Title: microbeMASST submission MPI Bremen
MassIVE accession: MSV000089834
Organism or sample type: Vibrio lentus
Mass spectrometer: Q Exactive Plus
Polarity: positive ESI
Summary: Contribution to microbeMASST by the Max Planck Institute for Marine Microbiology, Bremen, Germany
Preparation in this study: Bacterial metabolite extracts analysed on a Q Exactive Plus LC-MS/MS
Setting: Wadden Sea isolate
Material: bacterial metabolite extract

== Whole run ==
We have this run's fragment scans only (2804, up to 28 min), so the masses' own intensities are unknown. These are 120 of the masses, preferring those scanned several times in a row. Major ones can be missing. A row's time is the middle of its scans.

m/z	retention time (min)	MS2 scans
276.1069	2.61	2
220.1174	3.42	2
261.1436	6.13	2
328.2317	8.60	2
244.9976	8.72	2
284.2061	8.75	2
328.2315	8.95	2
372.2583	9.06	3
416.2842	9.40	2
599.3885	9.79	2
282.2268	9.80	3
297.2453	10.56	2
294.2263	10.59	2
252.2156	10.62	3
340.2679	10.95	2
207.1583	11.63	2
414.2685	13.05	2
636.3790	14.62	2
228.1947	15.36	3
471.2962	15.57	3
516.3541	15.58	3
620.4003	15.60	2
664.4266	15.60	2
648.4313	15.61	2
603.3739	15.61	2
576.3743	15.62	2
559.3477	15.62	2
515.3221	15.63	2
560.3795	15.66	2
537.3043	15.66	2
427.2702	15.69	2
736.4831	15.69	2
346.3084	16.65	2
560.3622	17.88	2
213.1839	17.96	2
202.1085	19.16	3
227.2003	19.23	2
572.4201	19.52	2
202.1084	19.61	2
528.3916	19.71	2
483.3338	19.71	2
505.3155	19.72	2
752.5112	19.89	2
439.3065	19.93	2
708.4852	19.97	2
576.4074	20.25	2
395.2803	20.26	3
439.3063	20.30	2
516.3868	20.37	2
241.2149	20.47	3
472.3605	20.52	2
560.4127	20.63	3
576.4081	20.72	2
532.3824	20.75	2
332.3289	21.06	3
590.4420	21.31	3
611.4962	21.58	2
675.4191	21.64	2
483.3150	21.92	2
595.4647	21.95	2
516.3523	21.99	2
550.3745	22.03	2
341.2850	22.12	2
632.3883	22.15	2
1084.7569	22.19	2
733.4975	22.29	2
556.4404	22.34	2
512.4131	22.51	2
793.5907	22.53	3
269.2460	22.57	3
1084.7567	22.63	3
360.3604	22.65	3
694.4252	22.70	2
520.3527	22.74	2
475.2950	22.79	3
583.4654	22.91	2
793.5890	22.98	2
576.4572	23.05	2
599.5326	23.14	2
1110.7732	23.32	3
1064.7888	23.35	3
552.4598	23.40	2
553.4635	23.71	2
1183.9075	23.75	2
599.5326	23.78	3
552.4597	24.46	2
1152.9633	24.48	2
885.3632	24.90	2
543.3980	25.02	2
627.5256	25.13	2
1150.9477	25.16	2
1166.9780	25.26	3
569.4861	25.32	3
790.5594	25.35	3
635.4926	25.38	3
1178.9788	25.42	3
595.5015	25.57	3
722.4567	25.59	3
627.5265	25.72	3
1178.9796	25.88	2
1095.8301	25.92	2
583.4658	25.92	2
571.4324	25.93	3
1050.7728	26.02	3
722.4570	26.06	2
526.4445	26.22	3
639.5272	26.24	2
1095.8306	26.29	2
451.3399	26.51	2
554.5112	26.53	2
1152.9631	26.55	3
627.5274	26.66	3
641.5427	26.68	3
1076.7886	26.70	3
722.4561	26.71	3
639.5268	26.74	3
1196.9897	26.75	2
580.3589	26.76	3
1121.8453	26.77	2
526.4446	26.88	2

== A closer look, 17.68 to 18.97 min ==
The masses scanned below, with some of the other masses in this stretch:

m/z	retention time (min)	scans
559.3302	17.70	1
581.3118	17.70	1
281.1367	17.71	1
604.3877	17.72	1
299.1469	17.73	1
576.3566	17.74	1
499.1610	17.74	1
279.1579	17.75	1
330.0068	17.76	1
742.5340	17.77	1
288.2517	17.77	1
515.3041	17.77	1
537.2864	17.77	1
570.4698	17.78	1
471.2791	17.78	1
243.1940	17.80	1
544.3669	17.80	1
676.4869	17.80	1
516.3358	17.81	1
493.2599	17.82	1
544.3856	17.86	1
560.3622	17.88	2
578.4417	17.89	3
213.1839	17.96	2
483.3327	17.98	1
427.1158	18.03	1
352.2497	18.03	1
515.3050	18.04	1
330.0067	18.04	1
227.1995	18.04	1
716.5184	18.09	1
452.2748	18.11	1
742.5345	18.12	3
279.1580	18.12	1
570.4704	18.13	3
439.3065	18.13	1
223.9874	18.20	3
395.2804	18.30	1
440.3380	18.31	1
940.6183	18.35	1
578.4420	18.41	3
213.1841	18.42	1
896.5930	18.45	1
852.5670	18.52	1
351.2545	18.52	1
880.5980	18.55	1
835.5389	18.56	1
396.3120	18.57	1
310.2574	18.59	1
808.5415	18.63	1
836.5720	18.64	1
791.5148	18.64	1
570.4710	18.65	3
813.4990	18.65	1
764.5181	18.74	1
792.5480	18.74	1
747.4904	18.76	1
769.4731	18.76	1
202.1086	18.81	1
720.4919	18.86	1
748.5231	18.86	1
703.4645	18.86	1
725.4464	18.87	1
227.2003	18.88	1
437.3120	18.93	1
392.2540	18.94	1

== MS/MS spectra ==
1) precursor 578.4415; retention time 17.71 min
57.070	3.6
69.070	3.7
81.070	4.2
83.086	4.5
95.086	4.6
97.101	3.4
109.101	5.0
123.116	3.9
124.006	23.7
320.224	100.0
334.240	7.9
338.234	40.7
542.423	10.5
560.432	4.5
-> Likely formula C31H63NO6S ([M+H]+, ion C31H64NO6S+). (p = 0.99). Likely class: Fatty Acyls.
Peaks:
- 560.432 C31H62NO5S+ (loss of H2O)
- 542.423 C31H60NO4S+ (loss of 2 H2O)
- 338.234 C16H36NO4S+
- 334.240 C17H36NO3S+
- 320.224 C16H34NO3S+
- 124.006 C2H6NO3S+
- 109.101 C8H13+
- 95.086 C7H11+
- 83.086 C6H11+
- 81.070 C6H9+
Chance of each structure for C31H63NO6S [M+H]+:
- CCCCCCCCCCCCCC(O)C(=O)NC(CS(=O)(=O)O)C(O)CCCCCCCCCCCCC 0.12
- CC(C)CCCCCCCCCCC(O)C(=O)NC(CS(=O)(=O)O)C(O)CCCCCCCCCCC(C)C (in silico) 0.08
- something else 0.80

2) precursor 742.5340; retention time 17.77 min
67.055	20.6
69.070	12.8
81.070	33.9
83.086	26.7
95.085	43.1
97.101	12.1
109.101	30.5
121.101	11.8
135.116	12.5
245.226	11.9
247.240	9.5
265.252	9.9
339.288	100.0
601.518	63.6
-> Lipid: PE 36:3 (C41H76NO8P, [M+H]+). Sum composition; the individual chains are not resolved.
Peaks:
- 601.518 C39H69O4+
- 339.288 C21H39O3+
- 265.252 C18H33O+
- 245.226 C18H29+
- 135.116 C10H15+
- 121.101 C9H13+
- 109.101 C8H13+
- 97.101 C7H13+
- 95.085 C7H11+
- 83.086 C6H11+
- 81.070 C6H9+
- 69.070 C5H9+
- 67.055 C5H7+

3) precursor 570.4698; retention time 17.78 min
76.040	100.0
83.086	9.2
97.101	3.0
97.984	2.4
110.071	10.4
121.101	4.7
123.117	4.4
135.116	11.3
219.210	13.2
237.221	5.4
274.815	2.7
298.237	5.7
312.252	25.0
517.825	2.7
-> The ion is C33H64NO6+. (p = 0.94).
Peaks:
- 312.252 C18H34NO3+
- 298.237 C17H32NO3+
- 237.221 C16H29O+
- 219.210 C16H27+
- 135.116 C10H15+
- 123.117 C9H15+
- 121.101 C9H13+
- 83.086 C6H11+
- 76.040 C2H6NO2+

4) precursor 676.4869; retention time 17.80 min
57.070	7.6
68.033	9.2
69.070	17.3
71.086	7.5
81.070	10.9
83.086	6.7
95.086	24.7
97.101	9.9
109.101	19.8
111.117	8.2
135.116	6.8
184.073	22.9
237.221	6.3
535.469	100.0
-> The ion is C36H71NO8P+.

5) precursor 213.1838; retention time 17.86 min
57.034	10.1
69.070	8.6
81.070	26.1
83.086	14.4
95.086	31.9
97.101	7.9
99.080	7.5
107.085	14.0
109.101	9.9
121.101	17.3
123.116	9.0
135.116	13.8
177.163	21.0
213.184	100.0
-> Likely formula C13H24O2 ([M+H]+, ion C13H25O2+). (p = 0.92).
Peaks:
- 213.184 precursor
- 177.163 C13H21+ (loss of 2 H2O)
- 135.116 C10H15+
- 123.116 C9H15+ (loss of C4H10O2)
- 109.101 C8H13+
- 107.085 C8H11+
- 99.080 C6H11O+
- 97.101 C7H13+
- 95.086 C7H11+
- 83.086 C6H11+
- 81.070 C6H9+
- 69.070 C5H9+
- 57.034 C3H5O+

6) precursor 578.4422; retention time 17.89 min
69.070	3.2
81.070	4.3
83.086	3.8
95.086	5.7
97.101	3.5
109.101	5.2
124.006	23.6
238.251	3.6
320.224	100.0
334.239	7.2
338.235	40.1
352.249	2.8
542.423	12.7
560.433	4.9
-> Likely formula C31H63NO6S ([M+H]+, ion C31H64NO6S+). (p = 0.99).
Peaks:
- 560.433 C31H62NO5S+ (loss of H2O)
- 542.423 C31H60NO4S+ (loss of 2 H2O)
- 338.235 C16H36NO4S+
- 334.239 C17H36NO3S+
- 320.224 C16H34NO3S+
- 124.006 C2H6NO3S+
- 109.101 C8H13+
- 95.086 C7H11+
- 81.070 C6H9+
Chance of each structure for C31H63NO6S [M+H]+:
- CCCCCCCCCCCCCC(O)C(=O)NC(CS(=O)(=O)O)C(O)CCCCCCCCCCCCC 0.12
- CC(C)CCCCCCCCCCC(O)C(=O)NC(CS(=O)(=O)O)C(O)CCCCCCCCCCC(C)C (in silico) 0.08
- something else 0.80

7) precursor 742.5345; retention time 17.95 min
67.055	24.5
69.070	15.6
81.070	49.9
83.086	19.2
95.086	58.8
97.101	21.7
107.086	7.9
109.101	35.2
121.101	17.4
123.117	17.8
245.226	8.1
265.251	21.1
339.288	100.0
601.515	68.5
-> Lipid: PE 36:3 (C41H76NO8P, [M+H]+). Sum composition; the individual chains are not resolved.
Peaks:
- 339.288 C21H39O3+
- 245.226 C18H29+
- 123.117 C9H15+
- 121.101 C9H13+
- 109.101 C8H13+
- 107.086 C8H11+
- 97.101 C7H13+
- 95.086 C7H11+
- 83.086 C6H11+
- 81.070 C6H9+
- 69.070 C5H9+
- 67.055 C5H7+

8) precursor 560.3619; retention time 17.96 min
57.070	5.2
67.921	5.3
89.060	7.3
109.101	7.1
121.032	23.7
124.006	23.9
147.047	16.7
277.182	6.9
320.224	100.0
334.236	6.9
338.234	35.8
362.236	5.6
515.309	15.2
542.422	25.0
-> Low-mass fragments fit 109.101 C8H13+, 89.060 C4H9O2+, 57.070 C4H9+. No formula scored well. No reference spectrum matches.

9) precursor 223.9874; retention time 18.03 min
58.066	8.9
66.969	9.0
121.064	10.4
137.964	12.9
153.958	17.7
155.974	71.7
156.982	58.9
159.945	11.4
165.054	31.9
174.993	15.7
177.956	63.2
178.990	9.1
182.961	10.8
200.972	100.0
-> Likely inorganic or metal-containing ion. (p = 0.80)

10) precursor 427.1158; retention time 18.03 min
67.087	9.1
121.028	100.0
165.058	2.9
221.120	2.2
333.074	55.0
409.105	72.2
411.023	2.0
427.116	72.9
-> Tentative composition C26H19O6+. (p = 0.56).
Peaks:
- 427.116 precursor
- 409.105 C26H17O5+ (loss of H2O)
- 333.074 C20H13O5+ (loss of C6H6O)
- 121.028 C7H5O2+

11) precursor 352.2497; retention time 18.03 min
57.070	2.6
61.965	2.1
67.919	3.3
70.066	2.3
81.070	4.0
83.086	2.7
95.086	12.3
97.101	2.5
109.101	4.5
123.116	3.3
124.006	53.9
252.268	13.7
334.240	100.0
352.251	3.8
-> Likely formula C17H37NO4S ([M+H]+, ion C17H38NO4S+). (p = 0.99).
Peaks:
- 352.251 precursor
- 334.240 C17H36NO3S+ (loss of H2O)
- 252.268 C17H34N+
- 124.006 C2H6NO3S+
- 109.101 C8H13+
- 95.086 C7H11+

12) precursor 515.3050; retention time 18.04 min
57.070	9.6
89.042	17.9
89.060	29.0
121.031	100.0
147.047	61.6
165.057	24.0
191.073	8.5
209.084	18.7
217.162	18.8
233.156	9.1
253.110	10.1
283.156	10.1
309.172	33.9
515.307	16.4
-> Low-mass fragments fit 89.060 C4H9O2+. Possible markers: 89.060 (polyethylene glycol unit). No formula scored well. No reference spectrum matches.

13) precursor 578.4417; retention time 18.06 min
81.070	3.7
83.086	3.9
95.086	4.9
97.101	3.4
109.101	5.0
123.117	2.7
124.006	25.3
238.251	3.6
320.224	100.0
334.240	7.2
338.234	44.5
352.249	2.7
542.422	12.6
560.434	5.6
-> Likely formula C31H63NO6S ([M+H]+, ion C31H64NO6S+). (p = 0.99). Likely class: Fatty Acyls.
Peaks:
- 560.434 C31H62NO5S+ (loss of H2O)
- 542.422 C31H60NO4S+ (loss of 2 H2O)
- 338.234 C16H36NO4S+
- 334.240 C17H36NO3S+
- 320.224 C16H34NO3S+
- 124.006 C2H6NO3S+
- 109.101 C8H13+
- 95.086 C7H11+
Chance of each structure for C31H63NO6S [M+H]+:
- CCCCCCCCCCCCCC(O)C(=O)NC(CS(=O)(=O)O)C(O)CCCCCCCCCCCCC 0.12
- CC(C)CCCCCCCCCCC(O)C(=O)NC(CS(=O)(=O)O)C(O)CCCCCCCCCCC(C)C (in silico) 0.08
- something else 0.80

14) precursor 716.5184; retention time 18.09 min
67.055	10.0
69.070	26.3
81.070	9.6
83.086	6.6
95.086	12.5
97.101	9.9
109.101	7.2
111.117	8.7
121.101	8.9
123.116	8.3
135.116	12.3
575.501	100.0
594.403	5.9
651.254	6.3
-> [M+H]+ of PE 34:2, C39H74NO8P (rule-based lipid annotation).
Peaks:
- 575.501 C37H67O4+
- 135.116 C10H15+
- 123.116 C9H15+
- 121.101 C9H13+
- 111.117 C8H15+
- 109.101 C8H13+
- 97.101 C7H13+
- 95.086 C7H11+
- 83.086 C6H11+
- 81.070 C6H9+
- 69.070 C5H9+
- 67.055 C5H7+

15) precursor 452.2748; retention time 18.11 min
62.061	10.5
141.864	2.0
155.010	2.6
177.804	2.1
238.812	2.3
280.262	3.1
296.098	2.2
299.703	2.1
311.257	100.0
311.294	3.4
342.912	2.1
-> Lipid: LPE 16:1 (C21H42NO7P, [M+H]+).
Peaks:
- 311.257 C19H35O3+
- 62.061 C2H8NO+

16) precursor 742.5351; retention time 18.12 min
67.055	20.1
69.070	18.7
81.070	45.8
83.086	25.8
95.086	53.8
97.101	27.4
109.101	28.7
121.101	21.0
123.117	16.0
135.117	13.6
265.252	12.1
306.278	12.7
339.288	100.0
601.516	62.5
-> PE 36:3, C41H76NO8P, [M+H]+; phosphatidylethanolamine by its class-specific fragments.
Peaks:
- 601.516 C39H69O4+
- 339.288 C21H39O3+
- 306.278 C20H36NO+
- 265.252 C18H33O+
- 135.117 C10H15+
- 123.117 C9H15+
- 121.101 C9H13+
- 109.101 C8H13+
- 97.101 C7H13+
- 95.086 C7H11+
- 83.086 C6H11+
- 81.070 C6H9+
- 69.070 C5H9+
- 67.055 C5H7+

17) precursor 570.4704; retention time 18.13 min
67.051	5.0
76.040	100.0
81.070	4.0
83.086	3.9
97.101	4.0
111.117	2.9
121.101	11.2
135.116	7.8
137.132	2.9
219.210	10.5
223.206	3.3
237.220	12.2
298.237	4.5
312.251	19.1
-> Likely formula C33H63NO6 ([M+H]+, ion C33H64NO6+). (p = 0.80).
Peaks:
- 298.237 C17H32NO3+
- 219.210 C16H27+
- 135.116 C10H15+
- 121.101 C9H13+
- 76.040 C2H6NO2+

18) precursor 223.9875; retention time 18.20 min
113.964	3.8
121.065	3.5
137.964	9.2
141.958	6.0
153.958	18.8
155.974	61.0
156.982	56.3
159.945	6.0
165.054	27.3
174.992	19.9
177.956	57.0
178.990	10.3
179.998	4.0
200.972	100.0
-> Likely inorganic or metal-containing ion. (p = 0.80)

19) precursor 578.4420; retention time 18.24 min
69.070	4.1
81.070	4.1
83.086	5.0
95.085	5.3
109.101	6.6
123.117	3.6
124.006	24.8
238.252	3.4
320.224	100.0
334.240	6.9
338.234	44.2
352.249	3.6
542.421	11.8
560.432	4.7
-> Likely formula C31H63NO6S ([M+H]+, ion C31H64NO6S+). (p = 0.99).
Peaks:
- 560.432 C31H62NO5S+ (loss of H2O)
- 542.421 C31H60NO4S+ (loss of 2 H2O)
- 338.234 C16H36NO4S+
- 334.240 C17H36NO3S+
- 320.224 C16H34NO3S+
- 124.006 C2H6NO3S+
- 109.101 C8H13+
- 95.085 C7H11+
- 83.086 C6H11+
- 81.070 C6H9+
- 69.070 C5H9+
Chance of each structure for C31H63NO6S [M+H]+:
- CCCCCCCCCCCCCC(O)C(=O)NC(CS(=O)(=O)O)C(O)CCCCCCCCCCCCC 0.12
- CC(C)CCCCCCCCCCC(O)C(=O)NC(CS(=O)(=O)O)C(O)CCCCCCCCCCC(C)C (in silico) 0.08
- something else 0.80

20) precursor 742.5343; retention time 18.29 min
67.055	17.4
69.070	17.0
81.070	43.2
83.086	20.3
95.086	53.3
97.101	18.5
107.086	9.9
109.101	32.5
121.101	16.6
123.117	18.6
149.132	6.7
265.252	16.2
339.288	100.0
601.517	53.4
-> PE 36:3, C41H76NO8P, [M+H]+; phosphatidylethanolamine by its class-specific fragments. Only the total of carbons and double bonds is known.
Peaks:
- 601.517 C39H69O4+
- 339.288 C21H39O3+
- 265.252 C18H33O+
- 149.132 C11H17+
- 123.117 C9H15+
- 121.101 C9H13+
- 109.101 C8H13+
- 107.086 C8H11+
- 97.101 C7H13+
- 95.086 C7H11+
- 83.086 C6H11+
- 81.070 C6H9+
- 69.070 C5H9+
- 67.055 C5H7+

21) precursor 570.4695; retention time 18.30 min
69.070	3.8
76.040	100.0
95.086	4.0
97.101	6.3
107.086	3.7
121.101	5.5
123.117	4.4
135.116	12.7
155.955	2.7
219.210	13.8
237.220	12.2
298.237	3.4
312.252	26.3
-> The ion is C33H64NO6+. (p = 0.94).
Peaks:
- 312.252 C18H34NO3+
- 219.210 C16H27+
- 135.116 C10H15+
- 123.117 C9H15+
- 121.101 C9H13+
- 97.101 C7H13+
- 95.086 C7H11+
- 76.040 C2H6NO2+

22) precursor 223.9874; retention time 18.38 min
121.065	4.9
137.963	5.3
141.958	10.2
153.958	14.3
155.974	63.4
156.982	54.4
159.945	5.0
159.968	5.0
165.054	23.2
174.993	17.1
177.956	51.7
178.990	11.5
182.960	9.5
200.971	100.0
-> Likely inorganic or metal-containing ion. (p = 0.80)

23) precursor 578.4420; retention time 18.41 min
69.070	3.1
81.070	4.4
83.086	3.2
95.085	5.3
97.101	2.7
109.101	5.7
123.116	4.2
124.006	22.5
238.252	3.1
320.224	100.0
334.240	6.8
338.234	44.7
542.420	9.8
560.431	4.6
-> Likely formula C31H63NO6S ([M+H]+, ion C31H64NO6S+). (p = 0.99). Likely class: Fatty Acyls.
Peaks:
- 338.234 C16H36NO4S+
- 334.240 C17H36NO3S+
- 320.224 C16H34NO3S+
- 124.006 C2H6NO3S+
- 123.116 C9H15+
- 109.101 C8H13+
- 95.085 C7H11+
- 81.070 C6H9+
Chance of each structure for C31H63NO6S [M+H]+:
- CCCCCCCCCCCCCC(O)C(=O)NC(CS(=O)(=O)O)C(O)CCCCCCCCCCCCC 0.12
- CC(C)CCCCCCCCCCC(O)C(=O)NC(CS(=O)(=O)O)C(O)CCCCCCCCCCC(C)C (in silico) 0.08
- something else 0.80

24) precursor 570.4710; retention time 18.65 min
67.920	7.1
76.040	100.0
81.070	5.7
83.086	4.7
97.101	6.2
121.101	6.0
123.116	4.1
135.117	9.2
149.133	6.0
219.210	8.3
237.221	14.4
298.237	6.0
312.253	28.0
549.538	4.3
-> Likely formula C33H63NO6 ([M+H]+, ion C33H64NO6+). (p = 0.79). Likely class: Carboxylic acids and derivatives.
Peaks:
- 312.253 C18H34NO3+
- 298.237 C17H32NO3+
- 237.221 C16H29O+
- 219.210 C16H27+
- 149.133 C11H17+
- 135.117 C10H15+
- 123.116 C9H15+
- 121.101 C9H13+
- 97.101 C7H13+
- 83.086 C6H11+
- 81.070 C6H9+
- 76.040 C2H6NO2+

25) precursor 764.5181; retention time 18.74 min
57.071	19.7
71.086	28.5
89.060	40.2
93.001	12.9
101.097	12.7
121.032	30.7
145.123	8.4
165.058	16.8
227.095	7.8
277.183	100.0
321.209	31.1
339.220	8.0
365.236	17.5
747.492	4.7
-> Tentatively the lipid PE 36:3 (C41H76NO8P, [M+Na]+). Another ion of the same compound would help confirm this. (p = 0.68).
Peaks:
- 747.492 C41H73NaO8P+ (loss of NH3)
- 321.209 C22H27NO+•
- 277.183 C20H23N+•
- 165.058 C12H7N+•
- 145.123 C8H17O2+
- 101.097 C6H13O+
- 71.086 C5H11+
- 57.071 C4H9+

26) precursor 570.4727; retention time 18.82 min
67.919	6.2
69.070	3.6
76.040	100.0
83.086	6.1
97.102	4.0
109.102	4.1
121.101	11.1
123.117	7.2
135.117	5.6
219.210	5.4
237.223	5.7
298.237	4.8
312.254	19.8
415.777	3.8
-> Likely formula C33H63NO6 ([M+H]+, ion C33H64NO6+). (p = 0.87).
Peaks:
- 312.254 C18H34NO3+
- 298.237 C17H32NO3+
- 219.210 C16H27+
- 135.117 C10H15+
- 123.117 C9H15+
- 121.101 C9H13+
- 109.102 C8H13+
- 83.086 C6H11+
- 76.040 C2H6NO2+
Chance of each structure for C33H63NO6 [M+H]+:
- CC(C)CCCCCCCCCCC(CC(=O)NCC(=O)O)OC(=O)CC(O)CCCCCCCCCC(C)C (in silico) 0.20
- something else 0.80

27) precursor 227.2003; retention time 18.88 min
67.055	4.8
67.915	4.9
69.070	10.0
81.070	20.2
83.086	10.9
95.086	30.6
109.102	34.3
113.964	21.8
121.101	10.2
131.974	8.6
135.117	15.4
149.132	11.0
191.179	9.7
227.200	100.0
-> Likely formula C14H26O2 ([M+H]+, ion C14H27O2+). (p = 0.89).
Peaks:
- 227.200 precursor
- 191.179 C14H23+ (loss of 2 H2O)
- 149.132 C11H17+
- 121.101 C9H13+
- 109.102 C8H13+
- 95.086 C7H11+
- 83.086 C6H11+
- 81.070 C6H9+
- 69.070 C5H9+
- 67.055 C5H7+
Chance of each structure for C14H26O2 [M+H]+:
- 14-hydroxytetradec-9-en-2-one, CC(=O)CCCCCCC=CCCCCO 0.25
- tetradecane-2,13-dione, CC(=O)CCCCCCCCCCC(C)=O 0.03
- something else 0.72

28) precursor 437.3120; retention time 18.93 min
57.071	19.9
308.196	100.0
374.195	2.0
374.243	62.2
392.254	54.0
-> Tentative composition C23H41N4O4+. (p = 0.54).
Peaks:
- 392.254 C21H34N3O4+ (loss of C2H7N)
- 374.243 C21H32N3O3+
- 308.196 C16H26N3O3+
- 57.071 C4H9+

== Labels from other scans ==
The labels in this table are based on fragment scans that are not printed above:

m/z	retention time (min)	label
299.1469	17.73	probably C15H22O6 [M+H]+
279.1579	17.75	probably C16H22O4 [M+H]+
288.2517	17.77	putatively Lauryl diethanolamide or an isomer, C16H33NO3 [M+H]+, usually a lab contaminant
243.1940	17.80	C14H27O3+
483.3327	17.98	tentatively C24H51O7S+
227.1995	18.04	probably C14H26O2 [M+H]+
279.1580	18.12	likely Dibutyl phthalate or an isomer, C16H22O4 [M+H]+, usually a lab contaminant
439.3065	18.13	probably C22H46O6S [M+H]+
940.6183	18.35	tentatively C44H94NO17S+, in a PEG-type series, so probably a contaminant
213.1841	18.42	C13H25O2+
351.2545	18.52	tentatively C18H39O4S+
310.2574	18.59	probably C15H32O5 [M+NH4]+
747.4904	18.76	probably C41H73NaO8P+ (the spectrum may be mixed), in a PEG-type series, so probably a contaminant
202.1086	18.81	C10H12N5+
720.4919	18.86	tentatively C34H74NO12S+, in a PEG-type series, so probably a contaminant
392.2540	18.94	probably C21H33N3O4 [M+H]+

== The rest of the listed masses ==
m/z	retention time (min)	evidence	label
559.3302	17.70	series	likely an ethoxylated polymer, in a series 44.026 Da apart in neutral mass
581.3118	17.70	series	likely an ethoxylated polymer, in a series 44.026 Da apart in neutral mass
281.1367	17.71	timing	probably [M+H-H2O]+ of the molecule that gives 299.1469 (C15H22O6)
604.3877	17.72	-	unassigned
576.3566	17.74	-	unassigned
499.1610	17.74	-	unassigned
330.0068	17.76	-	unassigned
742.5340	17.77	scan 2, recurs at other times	PE 36:3, C41H76NO8P [M+H]+ (perhaps background, or a peak's tail)
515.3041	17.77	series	likely an ethoxylated polymer, in a series 44.026 Da apart in neutral mass
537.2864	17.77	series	likely an ethoxylated polymer, in a series 44.026 Da apart in neutral mass
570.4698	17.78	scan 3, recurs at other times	C33H64NO6+ (perhaps background, or a peak's tail)
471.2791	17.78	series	likely an ethoxylated polymer, in a series 44.026 Da apart in neutral mass
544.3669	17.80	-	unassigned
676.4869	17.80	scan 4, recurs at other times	probably C36H71NO8P+ (perhaps background, or a peak's tail)
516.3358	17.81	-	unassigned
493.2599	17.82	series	likely an ethoxylated polymer, in a series 44.026 Da apart in neutral mass
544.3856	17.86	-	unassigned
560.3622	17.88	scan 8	unassigned
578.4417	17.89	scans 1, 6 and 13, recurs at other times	probably C31H63NO6S [M+H]+ (perhaps background, or a peak's tail)
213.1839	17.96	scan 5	probably C13H24O2 [M+H]+
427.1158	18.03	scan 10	tentatively C26H19O6+
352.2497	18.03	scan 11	probably C17H37NO4S [M+H]+
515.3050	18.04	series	likely an ethoxylated polymer, in a series 44.026 Da apart in neutral mass
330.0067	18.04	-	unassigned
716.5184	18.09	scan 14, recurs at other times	PE 34:2, C39H74NO8P [M+H]+ (perhaps background, or a peak's tail)
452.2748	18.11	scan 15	LPE 16:1, C21H42NO7P [M+H]+
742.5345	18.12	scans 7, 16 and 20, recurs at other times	PE 36:3, C41H76NO8P [M+H]+ (perhaps background, or a peak's tail)
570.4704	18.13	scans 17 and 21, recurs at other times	probably C33H63NO6 [M+H]+ (perhaps background, or a peak's tail)
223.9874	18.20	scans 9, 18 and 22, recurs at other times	probably an inorganic or metal-containing ion (perhaps background, or a peak's tail)
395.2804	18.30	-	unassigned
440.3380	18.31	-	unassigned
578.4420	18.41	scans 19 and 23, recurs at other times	probably C31H63NO6S [M+H]+ (perhaps background, or a peak's tail)
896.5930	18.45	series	likely an ethoxylated polymer, in a series 44.026 Da apart in neutral mass
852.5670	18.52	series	likely an ethoxylated polymer, in a series 44.026 Da apart in neutral mass
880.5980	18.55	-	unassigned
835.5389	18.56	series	likely an ethoxylated polymer, in a series 44.026 Da apart in neutral mass
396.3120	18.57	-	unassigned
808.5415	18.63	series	likely an ethoxylated polymer, in a series 44.026 Da apart in neutral mass
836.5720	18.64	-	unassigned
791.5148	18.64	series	likely an ethoxylated polymer, in a series 44.026 Da apart in neutral mass
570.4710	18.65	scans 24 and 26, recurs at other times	probably C33H63NO6 [M+H]+ (perhaps background, or a peak's tail)
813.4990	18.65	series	likely an ethoxylated polymer, in a series 44.026 Da apart in neutral mass
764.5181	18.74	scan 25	tentatively PE 36:3, C41H76NO8P [M+Na]+, though it lies in a PEG-type series
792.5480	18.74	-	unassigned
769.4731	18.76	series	likely an ethoxylated polymer, in a series 44.026 Da apart in neutral mass
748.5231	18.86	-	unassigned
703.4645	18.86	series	likely an ethoxylated polymer, in a series 44.026 Da apart in neutral mass
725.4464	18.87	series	likely an ethoxylated polymer, in a series 44.026 Da apart in neutral mass
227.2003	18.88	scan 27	probably C14H26O2 [M+H]+
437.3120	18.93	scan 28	tentatively C23H41N4O4+

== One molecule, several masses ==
- At 17.73 min, 2 masses probably come from one molecule, C15H22O6: 299.1469 [M+H]+ and 281.1367 [M+H-H2O]+.